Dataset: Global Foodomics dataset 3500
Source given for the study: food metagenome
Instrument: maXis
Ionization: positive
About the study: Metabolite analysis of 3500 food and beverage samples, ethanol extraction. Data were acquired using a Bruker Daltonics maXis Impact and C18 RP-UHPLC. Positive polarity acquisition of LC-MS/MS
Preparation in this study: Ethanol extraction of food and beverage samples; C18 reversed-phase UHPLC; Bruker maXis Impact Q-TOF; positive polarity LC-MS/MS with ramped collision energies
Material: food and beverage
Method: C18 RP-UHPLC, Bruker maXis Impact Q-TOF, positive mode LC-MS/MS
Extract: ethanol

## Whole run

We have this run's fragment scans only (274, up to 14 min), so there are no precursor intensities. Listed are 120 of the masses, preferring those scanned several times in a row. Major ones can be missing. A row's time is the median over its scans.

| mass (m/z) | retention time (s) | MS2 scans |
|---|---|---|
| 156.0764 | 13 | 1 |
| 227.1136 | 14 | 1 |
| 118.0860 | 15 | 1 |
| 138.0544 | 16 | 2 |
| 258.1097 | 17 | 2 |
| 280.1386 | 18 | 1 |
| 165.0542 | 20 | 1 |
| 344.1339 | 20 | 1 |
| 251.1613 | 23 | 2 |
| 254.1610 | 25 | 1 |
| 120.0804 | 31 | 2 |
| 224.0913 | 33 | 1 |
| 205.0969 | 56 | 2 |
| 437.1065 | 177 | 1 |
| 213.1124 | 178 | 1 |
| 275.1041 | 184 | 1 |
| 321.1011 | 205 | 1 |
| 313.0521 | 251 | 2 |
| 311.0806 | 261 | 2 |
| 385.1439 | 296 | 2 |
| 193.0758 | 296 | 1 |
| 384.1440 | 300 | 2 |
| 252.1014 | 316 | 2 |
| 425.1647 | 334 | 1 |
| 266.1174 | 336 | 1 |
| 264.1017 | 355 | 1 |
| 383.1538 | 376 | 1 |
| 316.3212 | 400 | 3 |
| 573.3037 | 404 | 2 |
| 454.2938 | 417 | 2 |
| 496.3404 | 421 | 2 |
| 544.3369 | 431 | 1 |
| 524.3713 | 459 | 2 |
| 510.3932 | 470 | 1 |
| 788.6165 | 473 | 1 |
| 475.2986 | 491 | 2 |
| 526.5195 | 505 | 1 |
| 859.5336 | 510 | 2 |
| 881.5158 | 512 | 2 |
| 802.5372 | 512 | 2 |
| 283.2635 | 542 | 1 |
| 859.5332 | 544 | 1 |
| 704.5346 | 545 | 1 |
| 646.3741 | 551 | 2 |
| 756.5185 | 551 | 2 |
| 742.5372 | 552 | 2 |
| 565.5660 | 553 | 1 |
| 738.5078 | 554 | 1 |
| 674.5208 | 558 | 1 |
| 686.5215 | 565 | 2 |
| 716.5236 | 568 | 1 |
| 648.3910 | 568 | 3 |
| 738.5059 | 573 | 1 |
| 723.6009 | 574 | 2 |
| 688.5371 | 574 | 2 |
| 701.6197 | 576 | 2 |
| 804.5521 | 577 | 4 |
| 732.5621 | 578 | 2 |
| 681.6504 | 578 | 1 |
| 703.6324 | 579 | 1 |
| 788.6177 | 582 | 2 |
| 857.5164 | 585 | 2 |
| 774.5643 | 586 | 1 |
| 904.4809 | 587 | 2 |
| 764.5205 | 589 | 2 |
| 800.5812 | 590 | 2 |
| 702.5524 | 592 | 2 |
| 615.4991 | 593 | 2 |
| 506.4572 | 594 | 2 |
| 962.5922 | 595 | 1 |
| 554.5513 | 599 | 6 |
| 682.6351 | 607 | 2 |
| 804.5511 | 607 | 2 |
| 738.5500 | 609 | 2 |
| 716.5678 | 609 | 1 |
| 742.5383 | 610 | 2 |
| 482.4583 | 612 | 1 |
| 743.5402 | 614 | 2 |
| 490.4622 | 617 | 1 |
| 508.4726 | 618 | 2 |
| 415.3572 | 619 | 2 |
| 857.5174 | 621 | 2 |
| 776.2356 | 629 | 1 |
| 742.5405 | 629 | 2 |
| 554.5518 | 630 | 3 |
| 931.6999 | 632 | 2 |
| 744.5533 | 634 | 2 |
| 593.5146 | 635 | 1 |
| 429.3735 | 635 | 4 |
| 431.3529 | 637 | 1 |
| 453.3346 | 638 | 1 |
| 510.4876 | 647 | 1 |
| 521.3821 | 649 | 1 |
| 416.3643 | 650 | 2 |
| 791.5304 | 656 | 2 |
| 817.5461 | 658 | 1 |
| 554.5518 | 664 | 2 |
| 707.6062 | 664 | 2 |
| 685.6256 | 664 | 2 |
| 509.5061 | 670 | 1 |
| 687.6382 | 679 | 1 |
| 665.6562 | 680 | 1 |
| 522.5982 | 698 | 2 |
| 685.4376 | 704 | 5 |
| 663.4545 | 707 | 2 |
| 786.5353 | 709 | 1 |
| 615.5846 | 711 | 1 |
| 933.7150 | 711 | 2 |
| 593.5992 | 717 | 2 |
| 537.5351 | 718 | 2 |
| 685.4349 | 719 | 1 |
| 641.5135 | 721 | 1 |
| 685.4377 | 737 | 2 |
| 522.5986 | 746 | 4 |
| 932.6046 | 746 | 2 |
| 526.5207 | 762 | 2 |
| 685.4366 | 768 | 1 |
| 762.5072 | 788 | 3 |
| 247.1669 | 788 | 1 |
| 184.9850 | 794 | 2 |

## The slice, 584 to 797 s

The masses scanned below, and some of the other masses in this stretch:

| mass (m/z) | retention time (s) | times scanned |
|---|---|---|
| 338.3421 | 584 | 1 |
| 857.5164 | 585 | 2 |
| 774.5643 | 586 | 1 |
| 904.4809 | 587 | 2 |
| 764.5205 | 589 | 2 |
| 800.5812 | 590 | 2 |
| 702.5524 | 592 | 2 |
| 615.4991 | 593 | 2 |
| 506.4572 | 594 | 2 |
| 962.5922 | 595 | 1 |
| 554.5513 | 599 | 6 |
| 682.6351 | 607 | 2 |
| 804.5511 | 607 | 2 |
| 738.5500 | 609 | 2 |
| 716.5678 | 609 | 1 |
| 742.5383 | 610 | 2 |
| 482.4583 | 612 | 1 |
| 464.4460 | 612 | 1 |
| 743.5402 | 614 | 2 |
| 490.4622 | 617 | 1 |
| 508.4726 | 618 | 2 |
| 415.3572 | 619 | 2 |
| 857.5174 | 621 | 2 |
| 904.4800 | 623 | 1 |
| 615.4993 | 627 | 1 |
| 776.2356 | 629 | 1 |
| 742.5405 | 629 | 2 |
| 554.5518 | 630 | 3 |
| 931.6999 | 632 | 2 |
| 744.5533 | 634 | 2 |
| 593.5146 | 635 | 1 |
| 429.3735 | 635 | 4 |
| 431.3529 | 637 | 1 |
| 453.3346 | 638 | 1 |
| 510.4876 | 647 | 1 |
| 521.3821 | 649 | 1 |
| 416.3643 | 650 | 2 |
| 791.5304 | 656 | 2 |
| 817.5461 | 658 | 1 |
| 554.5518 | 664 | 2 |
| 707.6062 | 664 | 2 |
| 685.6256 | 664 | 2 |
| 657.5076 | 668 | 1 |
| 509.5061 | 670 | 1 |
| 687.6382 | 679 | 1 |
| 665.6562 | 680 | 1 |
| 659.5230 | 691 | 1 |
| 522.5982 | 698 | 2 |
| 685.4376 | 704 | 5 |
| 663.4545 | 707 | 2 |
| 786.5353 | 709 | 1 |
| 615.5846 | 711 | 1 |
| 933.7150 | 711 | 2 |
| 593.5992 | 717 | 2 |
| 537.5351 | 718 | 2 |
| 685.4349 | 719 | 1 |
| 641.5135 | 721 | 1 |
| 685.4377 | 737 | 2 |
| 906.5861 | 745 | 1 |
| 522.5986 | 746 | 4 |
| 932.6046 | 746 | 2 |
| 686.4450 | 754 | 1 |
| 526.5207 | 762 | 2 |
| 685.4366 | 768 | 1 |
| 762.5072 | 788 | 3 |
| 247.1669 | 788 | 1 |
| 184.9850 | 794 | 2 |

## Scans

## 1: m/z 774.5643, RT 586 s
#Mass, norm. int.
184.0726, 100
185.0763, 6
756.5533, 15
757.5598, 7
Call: Ion C42H81NO9P+, likely [M+H]+ of C42H80NO9P; structure open. Confidence 0.97. Likely class: Glycerophospholipids.
Peaks:
184.0726 C5H15NO4P+
756.5533 C42H79NO8P+ loss of H2O

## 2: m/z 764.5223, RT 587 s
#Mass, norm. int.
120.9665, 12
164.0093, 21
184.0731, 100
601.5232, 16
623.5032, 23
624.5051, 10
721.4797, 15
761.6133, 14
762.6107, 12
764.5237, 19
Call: Tentative composition C41H76NNaO8P+. Confidence 0.58. Likely class: Glycerophospholipids.
Peaks:
721.4797 C39H71NaO8P+ loss of C2H5N
764.5237 C41H76NNaO8P+ (precursor)

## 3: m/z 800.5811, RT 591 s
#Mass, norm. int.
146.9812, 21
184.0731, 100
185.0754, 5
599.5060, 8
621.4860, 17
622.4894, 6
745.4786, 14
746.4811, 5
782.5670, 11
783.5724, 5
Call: Ion C44H83NO9P+, likely [M+H]+ of C44H82NO9P; structure open. Confidence 0.92.
Peaks:
184.0731 C5H15NO4P+
782.5670 C44H81NO8P+ loss of H2O

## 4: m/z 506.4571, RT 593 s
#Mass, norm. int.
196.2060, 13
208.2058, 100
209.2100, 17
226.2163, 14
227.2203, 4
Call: A weak lead: Cer 32:3;O2, C32H59NO3, [M+H]+. Confidence 0.59.
Peaks:
196.2060 C13H26N+
208.2058 C14H26N+
226.2163 C14H28NO+

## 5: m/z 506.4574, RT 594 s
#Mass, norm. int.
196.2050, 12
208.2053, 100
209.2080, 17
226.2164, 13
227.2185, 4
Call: A weak lead: Cer 32:3;O2, C32H59NO3, [M+H]+. Confidence 0.59.
Peaks:
196.2050 C13H26N+
208.2053 C14H26N+
226.2164 C14H28NO+

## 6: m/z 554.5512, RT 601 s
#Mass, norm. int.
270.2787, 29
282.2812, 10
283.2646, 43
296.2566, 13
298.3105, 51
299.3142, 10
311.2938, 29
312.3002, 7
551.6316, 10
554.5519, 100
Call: The ion is C35H72NO3+. Confidence 0.96.
Peaks:
270.2787 C17H36NO+
283.2646 C18H35O2+
296.2566 C18H34NO2+
298.3105 C19H40NO+
311.2938 C20H39O2+
554.5519 C35H72NO3+ (precursor)

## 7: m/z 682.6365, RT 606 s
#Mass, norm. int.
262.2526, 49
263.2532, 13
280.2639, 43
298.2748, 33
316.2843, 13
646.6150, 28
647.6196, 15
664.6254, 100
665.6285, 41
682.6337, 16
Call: Ion C42H84NO5+, likely [M+H]+ of C42H83NO5; structure open. Confidence 0.99. Likely class: Sphingolipids.
Peaks:
262.2526 C18H32N+
280.2639 C18H34NO+
298.2748 C18H36NO2+
316.2843 C18H38NO3+
646.6150 C42H80NO3+ loss of 2 H2O
664.6254 C42H82NO4+ loss of H2O
682.6337 C42H84NO5+ (precursor)

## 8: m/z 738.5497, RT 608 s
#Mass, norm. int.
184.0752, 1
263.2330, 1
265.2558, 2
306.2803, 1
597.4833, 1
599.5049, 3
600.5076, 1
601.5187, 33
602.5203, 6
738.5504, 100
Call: Candidate ion formulas, none certain: C40H77NNaO9+ 0.27. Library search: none.

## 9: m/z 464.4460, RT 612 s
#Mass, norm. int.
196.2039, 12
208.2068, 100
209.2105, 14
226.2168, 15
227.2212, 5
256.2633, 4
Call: Likely the lipid Cer 30:1;O2 (C30H59NO3, [M+H-H2O]+). Confidence 0.77.
Peaks:
208.2068 C14H26N+
226.2168 C14H28NO+

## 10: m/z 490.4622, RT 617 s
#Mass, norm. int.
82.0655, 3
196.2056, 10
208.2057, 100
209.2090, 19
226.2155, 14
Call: A weak lead: Cer 32:2;O2, C32H61NO3, [M+H-H2O]+. Confidence 0.65.
Peaks:
196.2056 C13H26N+
208.2057 C14H26N+
226.2155 C14H28NO+

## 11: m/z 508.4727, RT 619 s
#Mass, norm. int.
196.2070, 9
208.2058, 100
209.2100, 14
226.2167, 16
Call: A weak lead: Cer 32:2;O2, C32H61NO3, [M+H]+. Confidence 0.59.
Peaks:
196.2070 C13H26N+
208.2058 C14H26N+
226.2167 C14H28NO+

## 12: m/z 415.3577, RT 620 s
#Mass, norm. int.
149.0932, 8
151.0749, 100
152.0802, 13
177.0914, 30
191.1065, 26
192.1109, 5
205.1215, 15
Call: Ion C28H47O2+, likely [M+H]+ of C28H46O2; structure open. Confidence 0.70. Likely class: Prenol lipids.
Peaks:
151.0749 C9H11O2+
177.0914 C11H13O2+
191.1065 C12H15O2+
205.1215 C13H17O2+
Possible structures for C28H46O2 [M+H]+ (probability):
CC(C)=CCCC(C)CCCC(C)CCCC1(C)CCc2cc(O)c(C)c(C)c2O1: 0.28
CC(C)=CCCC(C)CCCC(C)CCCC1(C)CCc2c(C)c(O)cc(C)c2O1: 0.13
none of these: 0.59

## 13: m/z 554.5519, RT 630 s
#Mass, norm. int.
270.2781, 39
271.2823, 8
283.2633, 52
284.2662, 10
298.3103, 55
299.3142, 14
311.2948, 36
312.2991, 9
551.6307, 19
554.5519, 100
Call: The ion is C35H72NO3+. Confidence 0.96.
Peaks:
270.2781 C17H36NO+
283.2633 C18H35O2+
298.3103 C19H40NO+
311.2948 C20H39O2+
554.5519 C35H72NO3+ (precursor)

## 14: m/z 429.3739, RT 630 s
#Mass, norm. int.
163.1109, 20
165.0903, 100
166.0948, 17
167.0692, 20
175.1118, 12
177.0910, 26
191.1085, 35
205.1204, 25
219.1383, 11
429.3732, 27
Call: Tentative composition C29H49O2+. Confidence 0.58.
Peaks:
163.1109 C11H15O+
165.0903 C10H13O2+
175.1118 C12H15O+
177.0910 C11H13O2+
205.1204 C13H17O2+
219.1383 C14H19O2+
429.3732 C29H49O2+ (precursor)

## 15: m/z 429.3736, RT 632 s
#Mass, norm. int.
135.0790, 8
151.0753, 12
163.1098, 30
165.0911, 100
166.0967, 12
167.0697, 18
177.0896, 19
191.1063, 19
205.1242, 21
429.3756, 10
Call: The ion is C29H49O2+. A better scan would help confirm this. Confidence 0.94.
Peaks:
135.0790 C9H11O+
151.0753 C9H11O2+
165.0911 C10H13O2+
177.0896 C11H13O2+
191.1063 C12H15O2+
429.3756 C29H49O2+ (precursor)

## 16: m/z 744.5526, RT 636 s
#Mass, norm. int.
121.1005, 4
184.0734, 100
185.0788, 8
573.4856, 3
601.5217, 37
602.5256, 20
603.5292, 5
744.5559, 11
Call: The ion is C41H79NO8P+. Confidence 0.99. Likely class: Glycerophospholipids.
Peaks:
184.0734 C5H15NO4P+
601.5217 C39H69O4+
602.5256 C35H73NO4P+
744.5559 C41H79NO8P+ (precursor)

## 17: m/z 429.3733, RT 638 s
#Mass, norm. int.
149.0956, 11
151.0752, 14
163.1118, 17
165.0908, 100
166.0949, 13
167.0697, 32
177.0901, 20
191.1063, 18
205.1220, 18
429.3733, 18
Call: Ion C29H49O2+, likely [M+H]+ of C29H48O2; structure open. Confidence 0.71. Likely class: Prenol lipids.
Peaks:
149.0956 C10H13O+
151.0752 C9H11O2+
163.1118 C11H15O+
165.0908 C10H13O2+
177.0901 C11H13O2+
191.1063 C12H15O2+
205.1220 C13H17O2+
429.3733 C29H49O2+ (precursor)

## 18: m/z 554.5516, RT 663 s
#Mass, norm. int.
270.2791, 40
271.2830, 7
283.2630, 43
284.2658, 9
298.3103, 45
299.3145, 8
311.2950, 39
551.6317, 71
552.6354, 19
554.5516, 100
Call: The ion is C35H72NO3+. Confidence 0.96.
Peaks:
270.2791 C17H36NO+
283.2630 C18H35O2+
298.3103 C19H40NO+
311.2950 C20H39O2+
554.5516 C35H72NO3+ (precursor)

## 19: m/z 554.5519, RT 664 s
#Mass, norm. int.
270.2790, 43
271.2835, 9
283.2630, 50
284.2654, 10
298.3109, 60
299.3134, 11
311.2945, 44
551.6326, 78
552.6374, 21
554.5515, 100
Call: The ion is C35H72NO3+. Confidence 0.96.
Peaks:
270.2790 C17H36NO+
283.2630 C18H35O2+
298.3109 C19H40NO+
311.2945 C20H39O2+
554.5515 C35H72NO3+ (precursor)

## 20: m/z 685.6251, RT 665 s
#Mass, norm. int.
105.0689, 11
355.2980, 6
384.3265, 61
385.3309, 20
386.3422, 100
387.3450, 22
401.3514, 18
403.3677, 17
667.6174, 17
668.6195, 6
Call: Tentative composition C44H81N2O3+. Confidence 0.59.
Peaks:
105.0689 C8H9+
355.2980 C25H39O+
384.3265 C26H42NO+
386.3422 C26H44NO+
401.3514 C26H45N2O+
403.3677 C26H47N2O+
Possible structures for C44H80N2O3 [M+H]+ (probability):
CCCCCCCCCCCCCCCCCC(=O)NCc1cccc(CNC(=O)CCCCCCCCCCC(O)CCCCCC)c1: 0.26
none of these: 0.74

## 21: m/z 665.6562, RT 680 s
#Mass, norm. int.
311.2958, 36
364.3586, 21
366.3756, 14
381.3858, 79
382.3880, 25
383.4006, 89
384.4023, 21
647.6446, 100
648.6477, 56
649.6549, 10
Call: Ion C42H85N2O3+, likely [M+H]+ of C42H84N2O3; structure open. Confidence 0.99. Likely class: Fatty Acyls.
Peaks:
311.2958 C20H39O2+
364.3586 C24H46NO+
381.3858 C24H49N2O+
383.4006 C24H51N2O+
647.6446 C42H83N2O2+ loss of H2O
Possible structures for C42H84N2O3 [M+H]+ (probability):
CCCCCCCCCCCCCCCCCC(=O)NCCCCCCNC(=O)CCCCCCCCCCC(O)CCCCCC (in silico): 0.19
none of these: 0.81

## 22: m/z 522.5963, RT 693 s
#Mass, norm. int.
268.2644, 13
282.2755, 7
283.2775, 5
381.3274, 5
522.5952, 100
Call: The ion is C36H76N+.

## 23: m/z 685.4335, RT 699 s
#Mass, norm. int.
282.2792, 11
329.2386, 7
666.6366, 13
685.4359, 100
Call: Tentative composition C42H63NaO4P+. This ion alone may not settle the call.

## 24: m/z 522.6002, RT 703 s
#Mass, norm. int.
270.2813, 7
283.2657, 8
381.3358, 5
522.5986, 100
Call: The ion is C36H76N+. A better scan would help confirm this.

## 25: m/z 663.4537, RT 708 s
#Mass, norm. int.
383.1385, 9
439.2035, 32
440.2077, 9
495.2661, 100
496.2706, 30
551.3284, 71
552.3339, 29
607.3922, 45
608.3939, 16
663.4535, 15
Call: [M+H]+ of Tris(2,4-di-tert-butylphenyl)phosphate (C42H63O4P); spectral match. CC(C)(C)c1ccc(OP(=O)(Oc2ccc(C(C)(C)C)cc2C(C)(C)C)Oc2ccc(C(C)(C)C)cc2C(C)(C)C)c(C(C)(C)C)c1. Belongs to Organic phosphoric acids and derivatives.
Peaks:
383.1385 C22H24O4P+
439.2035 C26H32O4P+
495.2661 C30H40O4P+
551.3284 C34H48O4P+
607.3922 C38H56O4P+ loss of C4H8
663.4535 C42H64O4P+ (precursor)

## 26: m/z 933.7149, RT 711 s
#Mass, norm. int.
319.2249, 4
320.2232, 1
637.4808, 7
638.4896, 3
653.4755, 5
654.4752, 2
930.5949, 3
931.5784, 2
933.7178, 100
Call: Tentative composition C57H98NaO8+.

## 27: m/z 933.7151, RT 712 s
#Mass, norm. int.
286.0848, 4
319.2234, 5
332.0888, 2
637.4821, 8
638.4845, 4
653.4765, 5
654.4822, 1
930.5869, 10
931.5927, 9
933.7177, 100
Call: Tentative composition C57H98NaO8+. A better scan would help confirm this. Confidence 0.81.
Peaks:
286.0848 C16H14O5+•
319.2234 C18H32NaO3+
332.0888 C17H16O7+•
933.7177 C57H98NaO8+ (precursor)

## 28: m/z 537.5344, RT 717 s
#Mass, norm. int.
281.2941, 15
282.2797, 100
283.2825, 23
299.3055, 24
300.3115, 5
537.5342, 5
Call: [M+H]+ of C34H68N2O2; a weak lead is N-[2-(hexadecanoylamino)ethyl]hexadecanamide, CCCCCCCCCCCCCCCC(=O)NCCNC(=O)CCCCCCCCCCCCCCC or something close to it. Confidence 0.68. Likely class: Fatty Acyls.
Peaks:
281.2941 C18H37N2+
282.2797 C18H36NO+
299.3055 C18H39N2O+
537.5342 C34H69N2O2+ (precursor)

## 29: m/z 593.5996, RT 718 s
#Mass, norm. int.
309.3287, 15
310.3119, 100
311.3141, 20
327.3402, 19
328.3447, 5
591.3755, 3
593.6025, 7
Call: [M+H]+ of C38H76N2O2; a weak lead is CCCCCCCCCCCCCCCCCC(=O)NCCNC(=O)CCCCCCCCCCCCCCCCC or something close to it. A better scan would help confirm this. Confidence 0.58.
Peaks:
310.3119 C20H40NO+
593.6025 C38H77N2O2+ (precursor)

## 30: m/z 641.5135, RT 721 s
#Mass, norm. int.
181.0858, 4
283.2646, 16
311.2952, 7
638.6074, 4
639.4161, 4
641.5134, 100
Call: Tentative composition C39H70NaO5+.
Peaks:
181.0858 C10H13O3+
283.2646 C18H35O2+
311.2952 C20H39O2+
641.5134 C39H70NaO5+ (precursor)

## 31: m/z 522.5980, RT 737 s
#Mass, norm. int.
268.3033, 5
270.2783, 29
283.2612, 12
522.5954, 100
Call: Tentative composition C36H76N+. A better scan would help confirm this.

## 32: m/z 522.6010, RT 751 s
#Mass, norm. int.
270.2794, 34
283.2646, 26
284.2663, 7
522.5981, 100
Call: Tentative composition C36H76N+. A better scan would help confirm this.

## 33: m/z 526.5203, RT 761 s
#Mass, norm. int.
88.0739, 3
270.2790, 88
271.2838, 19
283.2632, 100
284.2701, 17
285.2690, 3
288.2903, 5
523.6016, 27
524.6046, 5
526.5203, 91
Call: Tentative composition C33H68NO3+. This spectrum alone may not be enough to confirm it. Confidence 0.65.
Peaks:
270.2790 C17H36NO+
283.2632 C18H35O2+
288.2903 C17H38NO2+
526.5203 C33H68NO3+ (precursor)

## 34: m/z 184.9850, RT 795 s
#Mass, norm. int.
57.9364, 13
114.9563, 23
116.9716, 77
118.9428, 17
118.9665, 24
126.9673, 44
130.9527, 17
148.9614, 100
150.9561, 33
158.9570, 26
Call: Likely inorganic or metal-containing ion. Confidence 0.80.

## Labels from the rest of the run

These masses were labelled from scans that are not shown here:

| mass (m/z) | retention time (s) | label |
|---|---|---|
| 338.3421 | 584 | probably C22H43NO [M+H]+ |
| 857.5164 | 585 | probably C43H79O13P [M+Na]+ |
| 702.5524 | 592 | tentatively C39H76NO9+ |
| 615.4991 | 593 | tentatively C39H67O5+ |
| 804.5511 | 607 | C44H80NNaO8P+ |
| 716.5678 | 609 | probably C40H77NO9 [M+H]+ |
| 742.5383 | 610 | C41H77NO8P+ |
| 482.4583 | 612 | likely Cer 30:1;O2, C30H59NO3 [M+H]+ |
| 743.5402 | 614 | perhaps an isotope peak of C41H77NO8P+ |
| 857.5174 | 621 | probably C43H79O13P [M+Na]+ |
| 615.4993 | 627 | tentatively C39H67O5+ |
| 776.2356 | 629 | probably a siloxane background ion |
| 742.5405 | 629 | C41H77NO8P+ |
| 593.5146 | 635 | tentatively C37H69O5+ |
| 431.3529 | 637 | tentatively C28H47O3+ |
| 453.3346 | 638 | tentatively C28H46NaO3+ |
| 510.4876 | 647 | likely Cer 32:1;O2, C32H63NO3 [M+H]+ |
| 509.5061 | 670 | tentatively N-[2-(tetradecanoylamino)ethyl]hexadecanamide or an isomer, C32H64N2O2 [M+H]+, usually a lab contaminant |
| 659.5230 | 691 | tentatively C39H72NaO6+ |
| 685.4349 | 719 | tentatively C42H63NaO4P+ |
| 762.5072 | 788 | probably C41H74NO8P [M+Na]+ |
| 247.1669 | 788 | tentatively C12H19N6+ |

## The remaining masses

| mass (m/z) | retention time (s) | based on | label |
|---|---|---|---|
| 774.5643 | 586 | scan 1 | probably C42H80NO9P [M+H]+ |
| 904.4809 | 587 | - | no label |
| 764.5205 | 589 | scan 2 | tentatively C41H76NNaO8P+ |
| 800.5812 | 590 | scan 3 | probably C44H82NO9P [M+H]+ |
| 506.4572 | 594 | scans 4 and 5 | tentatively Cer 32:3;O2, C32H59NO3 [M+H]+ |
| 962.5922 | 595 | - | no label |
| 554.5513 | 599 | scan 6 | C35H72NO3+ |
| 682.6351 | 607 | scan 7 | probably C42H83NO5 [M+H]+ |
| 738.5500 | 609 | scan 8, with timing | probably [M+Na]+ of the molecule that gives 716.5678 (C40H77NO9) |
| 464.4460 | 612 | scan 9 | likely Cer 30:1;O2, C30H59NO3 [M+H-H2O]+ |
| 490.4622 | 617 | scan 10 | tentatively Cer 32:2;O2, C32H61NO3 [M+H-H2O]+ |
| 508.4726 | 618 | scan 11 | tentatively Cer 32:2;O2, C32H61NO3 [M+H]+ |
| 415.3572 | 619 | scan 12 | probably C28H46O2 [M+H]+ |
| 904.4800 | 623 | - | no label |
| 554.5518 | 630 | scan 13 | C35H72NO3+ |
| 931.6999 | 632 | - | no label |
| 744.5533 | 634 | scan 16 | C41H79NO8P+ |
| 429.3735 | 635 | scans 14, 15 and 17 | probably C29H48O2 [M+H]+ |
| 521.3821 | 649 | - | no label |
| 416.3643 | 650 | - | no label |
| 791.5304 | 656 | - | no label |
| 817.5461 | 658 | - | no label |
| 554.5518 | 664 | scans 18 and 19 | C35H72NO3+ |
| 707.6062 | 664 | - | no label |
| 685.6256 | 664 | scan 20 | tentatively C44H81N2O3+ |
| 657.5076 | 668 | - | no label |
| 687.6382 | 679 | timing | probably [M+Na]+ of the molecule that gives 665.6562 (C42H84N2O3) |
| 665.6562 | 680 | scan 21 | probably C42H84N2O3 [M+H]+ |
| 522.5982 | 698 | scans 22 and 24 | probably C36H76N+ |
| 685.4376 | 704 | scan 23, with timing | probably [M+Na]+ of the molecule that gives 663.4545 (putatively Tris(2,4-di-tert-butylphenyl)phosphate), usually a lab contaminant |
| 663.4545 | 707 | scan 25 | putatively Tris(2,4-di-tert-butylphenyl)phosphate, C42H63O4P [M+H]+, usually a lab contaminant |
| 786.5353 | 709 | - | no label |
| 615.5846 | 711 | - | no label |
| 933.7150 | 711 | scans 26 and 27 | tentatively C57H98NaO8+ |
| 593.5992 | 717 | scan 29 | tentatively CCCCCCCCCCCCCCCCCC(=O)NCCNC(=O)CCCCCCCCCCCCCCCCC or an isomer, C38H76N2O2 [M+H]+, usually a lab contaminant |
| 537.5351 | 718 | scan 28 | tentatively N-[2-(hexadecanoylamino)ethyl]hexadecanamide or an isomer, C34H68N2O2 [M+H]+, usually a lab contaminant |
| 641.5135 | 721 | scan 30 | tentatively C39H70NaO5+ |
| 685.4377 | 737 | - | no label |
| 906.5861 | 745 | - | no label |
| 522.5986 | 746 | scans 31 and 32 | tentatively C36H76N+ |
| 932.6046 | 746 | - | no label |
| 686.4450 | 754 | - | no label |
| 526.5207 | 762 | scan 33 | tentatively C33H68NO3+ |
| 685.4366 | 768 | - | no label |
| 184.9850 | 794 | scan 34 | probably an inorganic or metal-containing ion |

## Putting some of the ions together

- At 609 s, 2 masses probably come from one molecule, C40H77NO9: 716.5678 [M+H]+ and 738.5500 [M+Na]+.
- At 680 s, 2 masses probably come from one molecule, C42H84N2O3: 665.6562 [M+H]+ and 687.6382 [M+Na]+.
- At 707 s, 2 masses probably come from one molecule, putatively Tris(2,4-di-tert-butylphenyl)phosphate (C42H63O4P), usually a lab contaminant: 663.4545 [M+H]+ and 685.4376 [M+Na]+.